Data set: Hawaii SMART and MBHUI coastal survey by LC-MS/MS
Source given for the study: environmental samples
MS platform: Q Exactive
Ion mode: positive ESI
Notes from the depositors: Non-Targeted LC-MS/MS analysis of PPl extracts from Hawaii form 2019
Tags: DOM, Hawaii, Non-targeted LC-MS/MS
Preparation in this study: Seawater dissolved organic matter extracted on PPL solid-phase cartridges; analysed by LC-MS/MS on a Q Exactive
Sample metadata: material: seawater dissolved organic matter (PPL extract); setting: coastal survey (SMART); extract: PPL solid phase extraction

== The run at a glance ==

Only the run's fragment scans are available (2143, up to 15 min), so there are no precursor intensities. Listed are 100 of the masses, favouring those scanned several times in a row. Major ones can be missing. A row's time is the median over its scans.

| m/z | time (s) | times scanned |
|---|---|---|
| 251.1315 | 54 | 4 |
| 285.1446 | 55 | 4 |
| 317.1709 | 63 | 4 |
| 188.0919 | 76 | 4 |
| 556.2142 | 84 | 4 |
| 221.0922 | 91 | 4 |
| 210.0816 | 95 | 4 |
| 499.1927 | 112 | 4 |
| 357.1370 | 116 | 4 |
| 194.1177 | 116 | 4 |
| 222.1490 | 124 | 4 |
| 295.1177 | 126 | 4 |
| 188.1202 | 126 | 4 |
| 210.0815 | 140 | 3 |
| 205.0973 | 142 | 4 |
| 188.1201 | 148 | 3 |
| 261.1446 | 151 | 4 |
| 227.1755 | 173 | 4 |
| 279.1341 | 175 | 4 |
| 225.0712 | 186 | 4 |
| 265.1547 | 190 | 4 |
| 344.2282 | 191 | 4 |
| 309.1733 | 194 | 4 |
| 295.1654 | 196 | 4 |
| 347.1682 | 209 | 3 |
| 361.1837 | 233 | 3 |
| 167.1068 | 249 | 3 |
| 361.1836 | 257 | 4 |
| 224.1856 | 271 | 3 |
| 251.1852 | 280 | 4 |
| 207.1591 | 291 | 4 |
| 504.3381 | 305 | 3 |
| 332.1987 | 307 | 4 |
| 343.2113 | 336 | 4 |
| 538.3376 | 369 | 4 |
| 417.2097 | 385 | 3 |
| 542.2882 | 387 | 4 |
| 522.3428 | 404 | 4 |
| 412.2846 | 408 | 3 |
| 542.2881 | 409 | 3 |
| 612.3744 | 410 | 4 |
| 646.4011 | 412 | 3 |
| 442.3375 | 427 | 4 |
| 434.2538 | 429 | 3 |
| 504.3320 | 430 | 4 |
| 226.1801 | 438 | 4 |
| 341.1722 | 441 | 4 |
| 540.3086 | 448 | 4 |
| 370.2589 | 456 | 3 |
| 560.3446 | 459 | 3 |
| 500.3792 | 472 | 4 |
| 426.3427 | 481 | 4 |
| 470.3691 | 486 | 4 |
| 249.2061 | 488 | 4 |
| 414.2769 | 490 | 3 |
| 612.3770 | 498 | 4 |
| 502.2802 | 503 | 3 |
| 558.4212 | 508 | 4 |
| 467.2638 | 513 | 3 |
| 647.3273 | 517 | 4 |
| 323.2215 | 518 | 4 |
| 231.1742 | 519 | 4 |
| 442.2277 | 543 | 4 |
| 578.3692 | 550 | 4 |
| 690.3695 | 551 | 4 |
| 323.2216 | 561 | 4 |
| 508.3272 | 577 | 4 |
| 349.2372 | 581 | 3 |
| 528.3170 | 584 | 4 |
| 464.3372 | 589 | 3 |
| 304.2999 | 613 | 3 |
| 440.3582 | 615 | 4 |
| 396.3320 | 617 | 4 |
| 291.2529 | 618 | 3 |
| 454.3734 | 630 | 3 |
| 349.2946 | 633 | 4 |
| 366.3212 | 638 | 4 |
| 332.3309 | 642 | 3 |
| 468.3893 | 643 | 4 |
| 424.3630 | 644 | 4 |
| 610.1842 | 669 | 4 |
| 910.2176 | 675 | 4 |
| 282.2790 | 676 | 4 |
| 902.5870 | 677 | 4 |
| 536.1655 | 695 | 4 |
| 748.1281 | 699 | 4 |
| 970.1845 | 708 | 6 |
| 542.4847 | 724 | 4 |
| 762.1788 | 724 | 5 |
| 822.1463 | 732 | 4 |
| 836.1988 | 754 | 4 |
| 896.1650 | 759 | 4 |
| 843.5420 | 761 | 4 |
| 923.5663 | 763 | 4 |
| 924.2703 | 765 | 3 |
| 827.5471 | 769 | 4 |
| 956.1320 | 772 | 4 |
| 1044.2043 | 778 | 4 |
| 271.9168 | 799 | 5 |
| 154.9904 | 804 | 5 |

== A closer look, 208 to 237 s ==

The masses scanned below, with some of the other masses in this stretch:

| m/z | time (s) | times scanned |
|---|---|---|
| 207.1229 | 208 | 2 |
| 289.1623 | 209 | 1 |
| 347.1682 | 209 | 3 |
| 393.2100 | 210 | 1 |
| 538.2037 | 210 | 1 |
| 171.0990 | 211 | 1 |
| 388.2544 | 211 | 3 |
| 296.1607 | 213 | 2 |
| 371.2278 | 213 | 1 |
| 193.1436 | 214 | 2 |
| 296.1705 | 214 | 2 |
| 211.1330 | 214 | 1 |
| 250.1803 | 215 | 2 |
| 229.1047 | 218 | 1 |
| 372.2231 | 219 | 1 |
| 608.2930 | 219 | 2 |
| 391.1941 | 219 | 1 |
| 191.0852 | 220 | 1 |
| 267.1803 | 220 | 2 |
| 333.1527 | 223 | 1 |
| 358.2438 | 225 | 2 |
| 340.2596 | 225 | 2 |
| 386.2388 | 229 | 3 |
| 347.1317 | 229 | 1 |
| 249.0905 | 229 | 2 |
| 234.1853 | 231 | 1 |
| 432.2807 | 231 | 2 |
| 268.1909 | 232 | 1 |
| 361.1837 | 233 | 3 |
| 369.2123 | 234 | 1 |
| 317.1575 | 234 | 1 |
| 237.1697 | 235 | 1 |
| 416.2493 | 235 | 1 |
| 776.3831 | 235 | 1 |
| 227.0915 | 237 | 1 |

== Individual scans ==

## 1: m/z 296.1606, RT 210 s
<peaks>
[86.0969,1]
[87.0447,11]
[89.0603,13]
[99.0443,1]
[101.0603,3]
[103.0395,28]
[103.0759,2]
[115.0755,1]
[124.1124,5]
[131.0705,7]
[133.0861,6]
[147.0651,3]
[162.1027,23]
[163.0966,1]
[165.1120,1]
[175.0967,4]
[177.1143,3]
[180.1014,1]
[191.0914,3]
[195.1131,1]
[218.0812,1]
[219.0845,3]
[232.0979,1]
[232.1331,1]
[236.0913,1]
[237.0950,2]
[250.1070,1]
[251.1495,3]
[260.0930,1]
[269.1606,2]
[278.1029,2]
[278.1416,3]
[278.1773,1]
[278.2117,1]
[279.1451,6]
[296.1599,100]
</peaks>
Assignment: Tentative composition C14H22N3O4+. This spectrum alone may not be enough to confirm it.
Structure candidates for C14H18N2O4 [M+NH4]+, most likely first: tyrosyl-proline, NC(Cc1ccc(O)cc1)C(=O)N1CCCC1C(=O)O (10%); prolyltyrosine, O=C(O)C(Cc1ccc(O)cc1)NC(=O)C1CCCN1 (3%); not listed (87%)
Assigned peaks: 87.0447 C4H7O2+; 101.0603 C5H9O2+; 103.0395 C4H7O3+; 103.0759 C5H11O2+; 124.1124 C8H14N+; 131.0705 C6H11O3+; 147.0651 C6H11O4+; 162.1027 C9H12N3+; 163.0966 C7H15O4+; 175.0967 C8H15O4+; 195.1131 C10H15N2O2+; 218.0812 C12H12NO3+; 250.1070 C13H16NO4+; 296.1599 C14H22N3O4+ (precursor)

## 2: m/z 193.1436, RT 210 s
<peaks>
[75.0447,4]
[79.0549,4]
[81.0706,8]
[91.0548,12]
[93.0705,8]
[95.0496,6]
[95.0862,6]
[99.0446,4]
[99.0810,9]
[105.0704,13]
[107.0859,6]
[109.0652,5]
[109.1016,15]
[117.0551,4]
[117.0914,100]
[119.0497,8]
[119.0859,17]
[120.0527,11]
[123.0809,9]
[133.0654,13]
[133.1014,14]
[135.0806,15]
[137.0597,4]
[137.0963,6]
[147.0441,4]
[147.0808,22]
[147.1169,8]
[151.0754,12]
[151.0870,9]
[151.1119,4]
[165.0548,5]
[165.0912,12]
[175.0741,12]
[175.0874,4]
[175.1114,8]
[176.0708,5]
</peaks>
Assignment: C9H21O4+; most likely C9H20O4 as [M+H]+. No structure assigned. Likely class: Organooxygen compounds.
Assigned peaks: 75.0447 C3H7O2+; 81.0706 C6H9+; 91.0548 C7H7+; 93.0705 C7H9+; 95.0496 C6H7O+; 95.0862 C7H11+; 99.0810 C6H11O+; 105.0704 C8H9+; 107.0859 C8H11+; 109.0652 C7H9O+; 109.1016 C8H13+; 117.0914 C6H13O2+; 123.0809 C8H11O+

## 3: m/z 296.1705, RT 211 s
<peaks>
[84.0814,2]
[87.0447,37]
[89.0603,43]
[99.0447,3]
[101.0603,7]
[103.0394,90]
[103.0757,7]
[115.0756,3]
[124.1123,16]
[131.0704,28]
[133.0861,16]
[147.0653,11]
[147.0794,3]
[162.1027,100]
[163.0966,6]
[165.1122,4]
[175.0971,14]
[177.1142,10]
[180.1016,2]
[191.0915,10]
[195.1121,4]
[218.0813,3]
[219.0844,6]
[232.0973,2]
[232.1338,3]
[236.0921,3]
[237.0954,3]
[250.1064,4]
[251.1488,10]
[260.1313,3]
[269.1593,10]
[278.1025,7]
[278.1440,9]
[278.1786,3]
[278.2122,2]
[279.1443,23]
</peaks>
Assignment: The ion is C12H26NO7+.
Assigned peaks: 87.0447 C4H7O2+; 89.0603 C4H9O2+; 101.0603 C5H9O2+; 103.0394 C4H7O3+; 103.0757 C5H11O2+; 131.0704 C6H11O3+; 133.0861 C6H13O3+; 147.0653 C6H11O4+; 163.0966 C7H15O4+; 175.0971 C8H15O4+; 191.0915 C8H15O5+; 251.1488 C11H23O6+; 269.1593 C11H25O7+; 279.1443 C12H23O7+

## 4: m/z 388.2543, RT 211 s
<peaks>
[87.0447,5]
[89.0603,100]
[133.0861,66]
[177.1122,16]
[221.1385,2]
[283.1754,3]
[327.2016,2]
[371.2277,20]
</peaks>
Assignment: Best structure, with high confidence: Octaethylene glycol, OCCOCCOCCOCCOCCOCCOCCOCCO (C16H34O9, [M+NH4]+).
Structure candidates for C16H34O9 [M+NH4]+, most likely first: Octaethylene glycol, OCCOCCOCCOCCOCCOCCOCCOCCO (90%); not listed (10%)
Assigned peaks: 87.0447 C4H7O2+; 89.0603 C4H9O2+ (*CCOCCO); 133.0861 C6H13O3+ (*CCOCCOCCO); 177.1122 C8H17O4+ (*CCOCCOCCOCCO); 371.2277 C16H35O9+

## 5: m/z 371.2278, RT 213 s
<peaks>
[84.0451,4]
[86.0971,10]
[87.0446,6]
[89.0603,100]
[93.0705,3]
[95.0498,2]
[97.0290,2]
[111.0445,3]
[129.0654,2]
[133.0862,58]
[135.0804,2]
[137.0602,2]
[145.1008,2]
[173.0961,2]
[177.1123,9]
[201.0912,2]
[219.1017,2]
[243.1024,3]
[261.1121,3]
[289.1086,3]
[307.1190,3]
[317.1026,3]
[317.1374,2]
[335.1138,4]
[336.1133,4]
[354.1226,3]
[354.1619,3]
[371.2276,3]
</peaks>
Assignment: Elutes with scan 4, and together they fit one molecule, C16H34O9, as [M+NH4]+ there and [M+H]+ here. From this scan alone: Small ions: 133.0862 C6H13O3+, 89.0603 C4H9O2+, 87.0446 C4H7O2+.

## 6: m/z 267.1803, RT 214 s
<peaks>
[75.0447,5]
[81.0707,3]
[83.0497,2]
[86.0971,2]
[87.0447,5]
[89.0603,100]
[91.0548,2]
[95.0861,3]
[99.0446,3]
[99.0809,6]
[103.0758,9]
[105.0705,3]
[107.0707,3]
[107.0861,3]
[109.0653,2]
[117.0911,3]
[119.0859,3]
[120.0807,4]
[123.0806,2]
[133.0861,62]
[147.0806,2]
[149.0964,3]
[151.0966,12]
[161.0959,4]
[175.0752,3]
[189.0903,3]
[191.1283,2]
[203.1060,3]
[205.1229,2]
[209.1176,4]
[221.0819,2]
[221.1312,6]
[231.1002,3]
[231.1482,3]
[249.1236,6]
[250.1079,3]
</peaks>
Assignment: C12H27O6+; most likely C12H26O6 as [M+H]+. No structure assigned.
Assigned peaks: 75.0447 C3H7O2+; 87.0447 C4H7O2+; 89.0603 C4H9O2+; 99.0809 C6H11O+; 103.0758 C5H11O2+; 133.0861 C6H13O3+; 151.0966 C6H15O4+

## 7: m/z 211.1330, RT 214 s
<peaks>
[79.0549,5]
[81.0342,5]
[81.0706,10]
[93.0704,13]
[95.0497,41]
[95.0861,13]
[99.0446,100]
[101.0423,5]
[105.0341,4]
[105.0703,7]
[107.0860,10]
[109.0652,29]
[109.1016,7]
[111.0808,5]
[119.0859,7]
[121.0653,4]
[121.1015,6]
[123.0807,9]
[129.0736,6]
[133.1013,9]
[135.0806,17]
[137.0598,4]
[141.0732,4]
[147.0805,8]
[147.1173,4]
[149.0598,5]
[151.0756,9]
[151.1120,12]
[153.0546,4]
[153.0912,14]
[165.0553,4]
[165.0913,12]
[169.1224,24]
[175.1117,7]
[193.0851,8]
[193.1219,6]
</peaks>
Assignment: The ion is C12H19O3+.
Assigned peaks: 79.0549 C6H7+; 81.0342 C5H5O+; 81.0706 C6H9+; 93.0704 C7H9+; 95.0497 C6H7O+; 95.0861 C7H11+; 99.0446 C5H7O2+; 105.0703 C8H9+; 107.0860 C8H11+; 109.0652 C7H9O+; 109.1016 C8H13+; 111.0808 C7H11O+; 119.0859 C9H11+; 121.1015 C9H13+; 123.0807 C8H11O+; 133.1013 C10H13+; 135.0806 C9H11O+; 147.0805 C10H11O+; 149.0598 C9H9O2+; 151.0756 C9H11O2+; 151.1120 C10H15O+; 153.0546 C8H9O3+; 153.0912 C9H13O2+; 165.0913 C10H13O2+; 169.1224 C10H17O2+; 175.1117 C12H15O+; 193.1219 C12H17O2+

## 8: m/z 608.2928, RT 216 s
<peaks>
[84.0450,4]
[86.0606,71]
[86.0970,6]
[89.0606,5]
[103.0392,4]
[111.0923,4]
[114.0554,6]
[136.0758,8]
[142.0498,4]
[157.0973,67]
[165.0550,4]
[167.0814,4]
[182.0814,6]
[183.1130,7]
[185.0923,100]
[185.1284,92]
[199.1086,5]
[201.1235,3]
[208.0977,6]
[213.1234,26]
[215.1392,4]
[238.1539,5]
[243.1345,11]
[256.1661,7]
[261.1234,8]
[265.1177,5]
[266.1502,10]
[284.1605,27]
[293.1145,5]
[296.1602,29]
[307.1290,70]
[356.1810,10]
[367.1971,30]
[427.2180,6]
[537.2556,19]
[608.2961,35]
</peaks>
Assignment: C28H42N5O10+; most likely C28H41N5O10 as [M+H]+. No structure assigned. Likely class: Carboxylic acids and derivatives.
Assigned peaks: 86.0606 C4H8NO+; 86.0970 C5H12N+; 89.0606 C4H9O2+; 103.0392 C4H7O3+; 114.0554 C5H8NO2+; 136.0758 C8H10NO+; 157.0973 C7H13N2O2+; 165.0550 C9H9O3+; 167.0814 C8H11N2O2+; 182.0814 C9H12NO3+; 183.1130 C9H15N2O2+; 185.0923 C8H13N2O3+; 185.1284 C9H17N2O2+; 199.1086 C9H15N2O3+; 208.0977 C11H14NO3+; 213.1234 C10H17N2O3+; 243.1345 C11H19N2O4+; 256.1661 C12H22N3O3+; 261.1234 C14H17N2O3+; 266.1502 C13H20N3O3+; 284.1605 C13H22N3O4+; 293.1145 C14H17N2O5+; 296.1602 C14H22N3O4+; 307.1290 C15H19N2O5+; 367.1971 C16H31O9+; 537.2556 C25H37N4O9+; 608.2961 C28H42N5O10+ (precursor)

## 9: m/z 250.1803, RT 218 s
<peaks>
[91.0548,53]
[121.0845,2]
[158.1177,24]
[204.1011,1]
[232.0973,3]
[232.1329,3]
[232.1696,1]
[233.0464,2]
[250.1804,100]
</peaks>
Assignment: C15H24NO2+; most likely C15H24NO2 as [M]+. No structure assigned.
Structure candidates, most likely first: C[N+](C)(CCCCCC(=O)O)Cc1ccccc1 as [M]+ (in silico) (21%); 8-(benzylamino)octanoic acid, O=C(O)CCCCCCCNCc1ccccc1 as [M+H]+ (3%); not listed (76%)
Assigned peaks: 91.0548 C7H7+; 158.1177 C8H16NO2+; 250.1804 C15H24NO2+ (precursor)

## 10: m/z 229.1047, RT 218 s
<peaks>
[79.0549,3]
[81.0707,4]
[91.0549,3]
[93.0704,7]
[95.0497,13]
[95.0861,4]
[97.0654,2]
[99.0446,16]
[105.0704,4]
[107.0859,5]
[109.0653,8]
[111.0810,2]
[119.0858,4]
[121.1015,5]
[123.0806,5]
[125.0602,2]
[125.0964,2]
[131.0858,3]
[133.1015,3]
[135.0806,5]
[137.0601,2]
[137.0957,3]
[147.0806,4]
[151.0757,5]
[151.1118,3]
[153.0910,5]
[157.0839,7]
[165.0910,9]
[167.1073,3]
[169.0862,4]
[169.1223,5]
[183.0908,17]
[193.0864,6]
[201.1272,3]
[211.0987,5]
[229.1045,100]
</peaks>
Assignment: Tentative composition C9H18NaO5+. This ion alone may not settle the call.
Assigned peaks: 79.0549 C6H7+; 81.0707 C6H9+; 91.0549 C7H7+; 93.0704 C7H9+; 95.0497 C6H7O+; 95.0861 C7H11+; 97.0654 C6H9O+; 99.0446 C5H7O2+; 105.0704 C8H9+; 107.0859 C8H11+; 109.0653 C7H9O+; 111.0810 C7H11O+; 119.0858 C9H11+; 121.1015 C9H13+; 123.0806 C8H11O+; 125.0602 C7H9O2+; 125.0964 C8H13O+; 135.0806 C9H11O+; 137.0601 C8H9O2+; 137.0957 C9H13O+; 151.0757 C9H11O2+; 153.0910 C9H13O2+; 157.0839 C6H14NaO3+; 169.0862 C9H13O3+; 229.1045 C9H18NaO5+ (precursor)

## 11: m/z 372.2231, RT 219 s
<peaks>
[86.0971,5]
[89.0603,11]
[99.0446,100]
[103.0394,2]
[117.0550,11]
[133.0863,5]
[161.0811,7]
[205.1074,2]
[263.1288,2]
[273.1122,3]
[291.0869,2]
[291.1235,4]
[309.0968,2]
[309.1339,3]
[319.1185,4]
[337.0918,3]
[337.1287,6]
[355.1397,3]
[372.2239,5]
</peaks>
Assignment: C15H34NO9+; most likely C15H30O9 as [M+NH4]+. No structure assigned.
Assigned peaks: 89.0603 C4H9O2+; 99.0446 C5H7O2+; 117.0550 C5H9O3+; 133.0863 C6H13O3+; 161.0811 C7H13O4+; 372.2239 C15H34NO9+ (precursor)

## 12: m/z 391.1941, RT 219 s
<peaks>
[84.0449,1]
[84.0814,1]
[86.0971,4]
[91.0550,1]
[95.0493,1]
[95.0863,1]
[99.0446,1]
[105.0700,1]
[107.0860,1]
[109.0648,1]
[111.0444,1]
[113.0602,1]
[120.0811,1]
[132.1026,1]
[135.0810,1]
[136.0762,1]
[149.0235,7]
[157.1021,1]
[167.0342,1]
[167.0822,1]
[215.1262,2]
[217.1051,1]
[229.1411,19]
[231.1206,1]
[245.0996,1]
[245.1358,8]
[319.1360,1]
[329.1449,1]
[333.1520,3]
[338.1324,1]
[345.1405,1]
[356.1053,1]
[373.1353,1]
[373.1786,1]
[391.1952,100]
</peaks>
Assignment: Losses from the precursor: C6H10O4 to 245.1358, C6H10O5 to 229.1411. Small ions: 120.0811 C8H10N+, 86.0971 C5H12N+.

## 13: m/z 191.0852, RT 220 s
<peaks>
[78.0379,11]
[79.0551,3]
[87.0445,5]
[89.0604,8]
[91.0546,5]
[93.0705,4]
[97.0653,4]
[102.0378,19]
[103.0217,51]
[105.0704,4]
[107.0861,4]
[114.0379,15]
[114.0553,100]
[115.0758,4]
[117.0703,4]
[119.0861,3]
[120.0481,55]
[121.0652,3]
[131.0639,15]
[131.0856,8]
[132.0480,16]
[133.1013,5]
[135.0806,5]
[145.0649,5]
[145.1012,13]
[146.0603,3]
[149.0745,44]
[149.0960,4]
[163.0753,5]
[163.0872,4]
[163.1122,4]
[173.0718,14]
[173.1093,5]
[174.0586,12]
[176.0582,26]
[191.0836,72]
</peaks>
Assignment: Formula candidates: C7H15N2O2S+, score 0.87. Top candidate: [M+H]+ of C7H14N2O2S. If C7H15N2O2S+: fragments: 174.0586 C7H12NO2S+, 149.0745 C5H13N2OS+, 132.0480 C5H10NOS+, 131.0639 C5H11N2S+, 120.0481 C4H10NOS+, 114.0553 C5H8NO2+, 114.0379 C5H8NS+, 103.0217 C4H7OS+, 102.0378 C4H8NS+, 97.0653 C6H9O+, 91.0546 C7H7+, 87.0445 C4H7O2+, 78.0379 C2H8NS+. Losses from the precursor: NH3 to 174.0586, C2H2O to 149.0745, C2H4O2 to 131.0639.

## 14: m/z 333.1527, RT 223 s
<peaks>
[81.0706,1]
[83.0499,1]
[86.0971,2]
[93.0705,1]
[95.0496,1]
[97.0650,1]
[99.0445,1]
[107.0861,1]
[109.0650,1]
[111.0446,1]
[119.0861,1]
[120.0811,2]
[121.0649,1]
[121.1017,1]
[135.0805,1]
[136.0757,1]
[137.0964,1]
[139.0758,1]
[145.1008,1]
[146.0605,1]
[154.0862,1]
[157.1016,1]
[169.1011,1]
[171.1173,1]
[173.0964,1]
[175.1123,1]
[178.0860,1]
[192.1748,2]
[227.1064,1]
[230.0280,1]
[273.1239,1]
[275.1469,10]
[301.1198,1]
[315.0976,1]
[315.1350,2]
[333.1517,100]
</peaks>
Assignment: Small ions: 171.1173 C13H15+, 169.1011 C13H13+, 157.1016 C12H13+, 154.0862 C8H12NO2+, 139.0758 C8H11O2+, 137.0964 C9H13O+, 136.0757 C8H10NO+, 135.0805 C9H11O+, 121.1017 C9H13+, 121.0649 C8H9O+, 120.0811 C8H10N+, 119.0861 C9H11+, 111.0446 C6H7O2+, 109.0650 C7H9O+, 107.0861 C8H11+, 99.0445 C5H7O2+, 97.0650 C6H9O+, 95.0496 C6H7O+, 93.0705 C7H9+, 86.0971 C5H12N+.

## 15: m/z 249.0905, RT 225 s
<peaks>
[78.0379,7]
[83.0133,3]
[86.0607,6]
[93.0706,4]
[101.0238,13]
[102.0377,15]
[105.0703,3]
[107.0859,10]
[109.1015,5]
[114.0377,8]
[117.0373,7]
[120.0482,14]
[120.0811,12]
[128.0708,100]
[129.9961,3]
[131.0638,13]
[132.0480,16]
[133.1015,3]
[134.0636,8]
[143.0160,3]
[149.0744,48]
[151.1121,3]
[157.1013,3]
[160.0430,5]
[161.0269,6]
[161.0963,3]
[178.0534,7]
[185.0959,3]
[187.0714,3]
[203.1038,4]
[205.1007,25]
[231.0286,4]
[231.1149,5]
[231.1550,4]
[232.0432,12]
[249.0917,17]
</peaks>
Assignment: Tentative composition C9H17N2O4S+.
Assigned peaks: 78.0379 C2H8NS+; 86.0607 C4H8NO+; 101.0238 C4H5O3+; 102.0377 C4H8NS+; 107.0859 C8H11+; 109.1015 C8H13+; 114.0377 C5H8NS+; 117.0373 C5H9OS+; 120.0482 C4H10NOS+; 120.0811 C8H10N+; 128.0708 C6H10NO2+; 131.0638 C5H11N2S+; 132.0480 C5H10NOS+; 134.0636 C5H12NOS+; 149.0744 C5H13N2OS+; 160.0430 C6H10NO2S+; 161.0269 C6H9O3S+; 178.0534 C6H12NO3S+; 203.1038 C8H15N2O4+; 205.1007 C8H17N2O2S+; 249.0917 C9H17N2O4S+ (precursor)

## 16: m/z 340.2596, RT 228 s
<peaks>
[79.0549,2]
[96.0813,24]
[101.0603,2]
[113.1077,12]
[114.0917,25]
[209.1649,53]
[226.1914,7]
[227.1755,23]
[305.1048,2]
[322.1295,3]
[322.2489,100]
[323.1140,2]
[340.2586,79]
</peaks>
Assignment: Tentatively O=C1CCCCCNC(=O)CCCCCNC(=O)CCCCCN1 (C18H33N3O3, [M+H]+). Likely class: Lactams.
Structure candidates, most likely first: O=C1CCCCCNC(=O)CCCCCNC(=O)CCCCCN1 as [M+H]+ (69%); 6-[6-(6-aminohexanoylamino)hexanoylamino]hexanoic acid, NCCCCCC(=O)NCCCCCC(=O)NCCCCCC(=O)O as [M+H-H2O]+ (3%); not listed (28%)
Assigned peaks: 96.0813 C6H10N+; 113.1077 C6H13N2+; 114.0917 C6H12NO+; 209.1649 C12H21N2O+; 226.1914 C12H24N3O+; 227.1755 C12H23N2O2+; 322.2489 C18H32N3O2+; 340.2586 C18H34N3O3+ (precursor)

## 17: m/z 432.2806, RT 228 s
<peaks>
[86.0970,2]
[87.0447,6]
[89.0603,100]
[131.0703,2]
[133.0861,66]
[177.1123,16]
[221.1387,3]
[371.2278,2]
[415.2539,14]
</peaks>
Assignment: [M+NH4]+ of C18H38O10, probably Nonaethylene glycol, OCCOCCOCCOCCOCCOCCOCCOCCOCCO.
Structure candidates for C18H38O10 [M+NH4]+, most likely first: Nonaethylene glycol, OCCOCCOCCOCCOCCOCCOCCOCCOCCO (88%); not listed (12%)
Assigned peaks: 87.0447 C4H7O2+; 89.0603 C4H9O2+ (*CCOCCO); 133.0861 C6H13O3+ (*CCOCCOCCO); 177.1123 C8H17O4+ (*CCOCCOCCOCCO); 415.2539 C18H39O10+

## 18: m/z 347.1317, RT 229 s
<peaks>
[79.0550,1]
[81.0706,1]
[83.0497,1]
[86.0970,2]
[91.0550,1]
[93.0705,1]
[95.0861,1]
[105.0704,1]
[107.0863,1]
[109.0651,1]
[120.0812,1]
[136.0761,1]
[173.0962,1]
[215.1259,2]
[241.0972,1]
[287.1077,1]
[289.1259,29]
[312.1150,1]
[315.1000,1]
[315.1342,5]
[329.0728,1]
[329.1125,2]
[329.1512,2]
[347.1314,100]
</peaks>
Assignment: C13H24NaO9+; most likely C13H24O9 as [M+Na]+. No structure assigned. This ion alone may not settle the call.
Assigned peaks: 215.1259 C9H20NaO4+; 289.1259 C11H22NaO7+; 347.1314 C13H24NaO9+ (precursor)

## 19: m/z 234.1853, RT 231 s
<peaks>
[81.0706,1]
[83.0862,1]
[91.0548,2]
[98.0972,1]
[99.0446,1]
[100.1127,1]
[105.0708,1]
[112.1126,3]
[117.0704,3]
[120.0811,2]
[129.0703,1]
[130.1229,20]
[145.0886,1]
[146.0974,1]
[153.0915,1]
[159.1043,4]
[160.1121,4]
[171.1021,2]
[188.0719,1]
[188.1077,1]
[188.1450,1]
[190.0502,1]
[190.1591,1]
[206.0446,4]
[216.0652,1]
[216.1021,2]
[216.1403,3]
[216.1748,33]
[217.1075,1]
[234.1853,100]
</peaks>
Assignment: C15H24NO+; most likely C15H23NO as [M+H]+. No structure assigned.
Assigned peaks: 91.0548 C7H7+; 112.1126 C7H14N+; 117.0704 C9H9+; 120.0811 C8H10N+; 130.1229 C7H16NO+; 159.1043 C11H13N+•; 160.1121 C11H14N+; 216.1748 C15H22N+; 234.1853 C15H24NO+ (precursor)

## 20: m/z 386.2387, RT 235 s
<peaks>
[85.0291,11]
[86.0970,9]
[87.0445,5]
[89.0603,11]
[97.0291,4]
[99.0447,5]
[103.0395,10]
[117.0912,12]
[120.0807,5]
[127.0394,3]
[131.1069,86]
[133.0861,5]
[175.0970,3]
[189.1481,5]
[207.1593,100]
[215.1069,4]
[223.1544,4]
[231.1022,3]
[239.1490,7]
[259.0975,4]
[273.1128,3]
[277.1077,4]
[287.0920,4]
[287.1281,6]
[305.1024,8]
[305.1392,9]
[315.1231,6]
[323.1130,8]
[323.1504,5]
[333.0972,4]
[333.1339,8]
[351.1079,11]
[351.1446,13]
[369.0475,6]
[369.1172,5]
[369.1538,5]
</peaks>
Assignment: C16H36NO9+; most likely C16H32O9 as [M+NH4]+. No structure assigned.
Assigned peaks: 85.0291 C4H5O2+; 87.0445 C4H7O2+; 89.0603 C4H9O2+; 99.0447 C5H7O2+; 103.0395 C4H7O3+; 117.0912 C6H13O2+; 131.1069 C7H15O2+; 133.0861 C6H13O3+; 189.1481 C10H21O3+; 207.1593 C10H23O4+; 223.1544 C10H23O5+; 239.1490 C10H23O6+

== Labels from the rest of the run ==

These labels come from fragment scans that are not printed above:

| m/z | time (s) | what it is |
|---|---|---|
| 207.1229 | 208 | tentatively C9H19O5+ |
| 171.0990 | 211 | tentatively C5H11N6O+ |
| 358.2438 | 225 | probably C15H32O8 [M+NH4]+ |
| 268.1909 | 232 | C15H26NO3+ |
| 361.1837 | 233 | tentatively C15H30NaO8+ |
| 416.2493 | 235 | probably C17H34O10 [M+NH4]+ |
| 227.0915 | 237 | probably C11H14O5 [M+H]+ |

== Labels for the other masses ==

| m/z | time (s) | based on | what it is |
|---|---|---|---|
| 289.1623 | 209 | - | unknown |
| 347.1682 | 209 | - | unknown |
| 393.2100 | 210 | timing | probably [M+Na]+ of the molecule that gives 388.2544 (Octaethylene glycol), usually a lab contaminant |
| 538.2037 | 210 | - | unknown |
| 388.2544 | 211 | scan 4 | Octaethylene glycol, C16H34O9 [M+NH4]+, usually a lab contaminant |
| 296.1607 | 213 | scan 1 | tentatively C14H22N3O4+ |
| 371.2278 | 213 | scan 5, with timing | probably [M+H]+ of the molecule that gives 388.2544 (Octaethylene glycol), usually a lab contaminant |
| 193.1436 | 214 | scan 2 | probably C9H20O4 [M+H]+ |
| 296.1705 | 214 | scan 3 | C12H26NO7+ |
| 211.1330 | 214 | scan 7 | C12H19O3+ |
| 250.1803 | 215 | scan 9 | probably C15H24NO2 [M]+ |
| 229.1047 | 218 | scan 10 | tentatively C9H18NaO5+ |
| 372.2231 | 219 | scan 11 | probably C15H30O9 [M+NH4]+ |
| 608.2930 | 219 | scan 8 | probably C28H41N5O10 [M+H]+ |
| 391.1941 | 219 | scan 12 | unknown |
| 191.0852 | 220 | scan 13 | unknown |
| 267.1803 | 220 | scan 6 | probably C12H26O6 [M+H]+, in a PEG-type series, so probably a contaminant |
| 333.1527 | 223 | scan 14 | unknown |
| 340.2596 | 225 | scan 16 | tentatively O=C1CCCCCNC(=O)CCCCCNC(=O)CCCCCN1, C18H33N3O3 [M+H]+, usually a lab contaminant |
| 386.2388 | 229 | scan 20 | probably C16H32O9 [M+NH4]+ |
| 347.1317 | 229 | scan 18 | probably C13H24O9 [M+Na]+ |
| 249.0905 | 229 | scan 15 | tentatively C9H17N2O4S+ |
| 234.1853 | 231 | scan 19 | probably C15H23NO [M+H]+ |
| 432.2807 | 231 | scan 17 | likely Nonaethylene glycol, C18H38O10 [M+NH4]+, usually a lab contaminant |
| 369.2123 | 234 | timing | probably [M+H]+ of the molecule that gives 386.2388 (C16H32O9) |
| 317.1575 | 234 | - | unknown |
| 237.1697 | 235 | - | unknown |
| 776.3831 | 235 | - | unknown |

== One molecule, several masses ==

- At 211 s, 3 masses probably come from one molecule, Octaethylene glycol (C16H34O9), usually a lab contaminant: 388.2544 [M+NH4]+, 371.2278 [M+H]+ and 393.2100 [M+Na]+.
- At 229 s, 2 masses probably come from one molecule, C16H32O9: 386.2388 [M+NH4]+ and 369.2123 [M+H]+.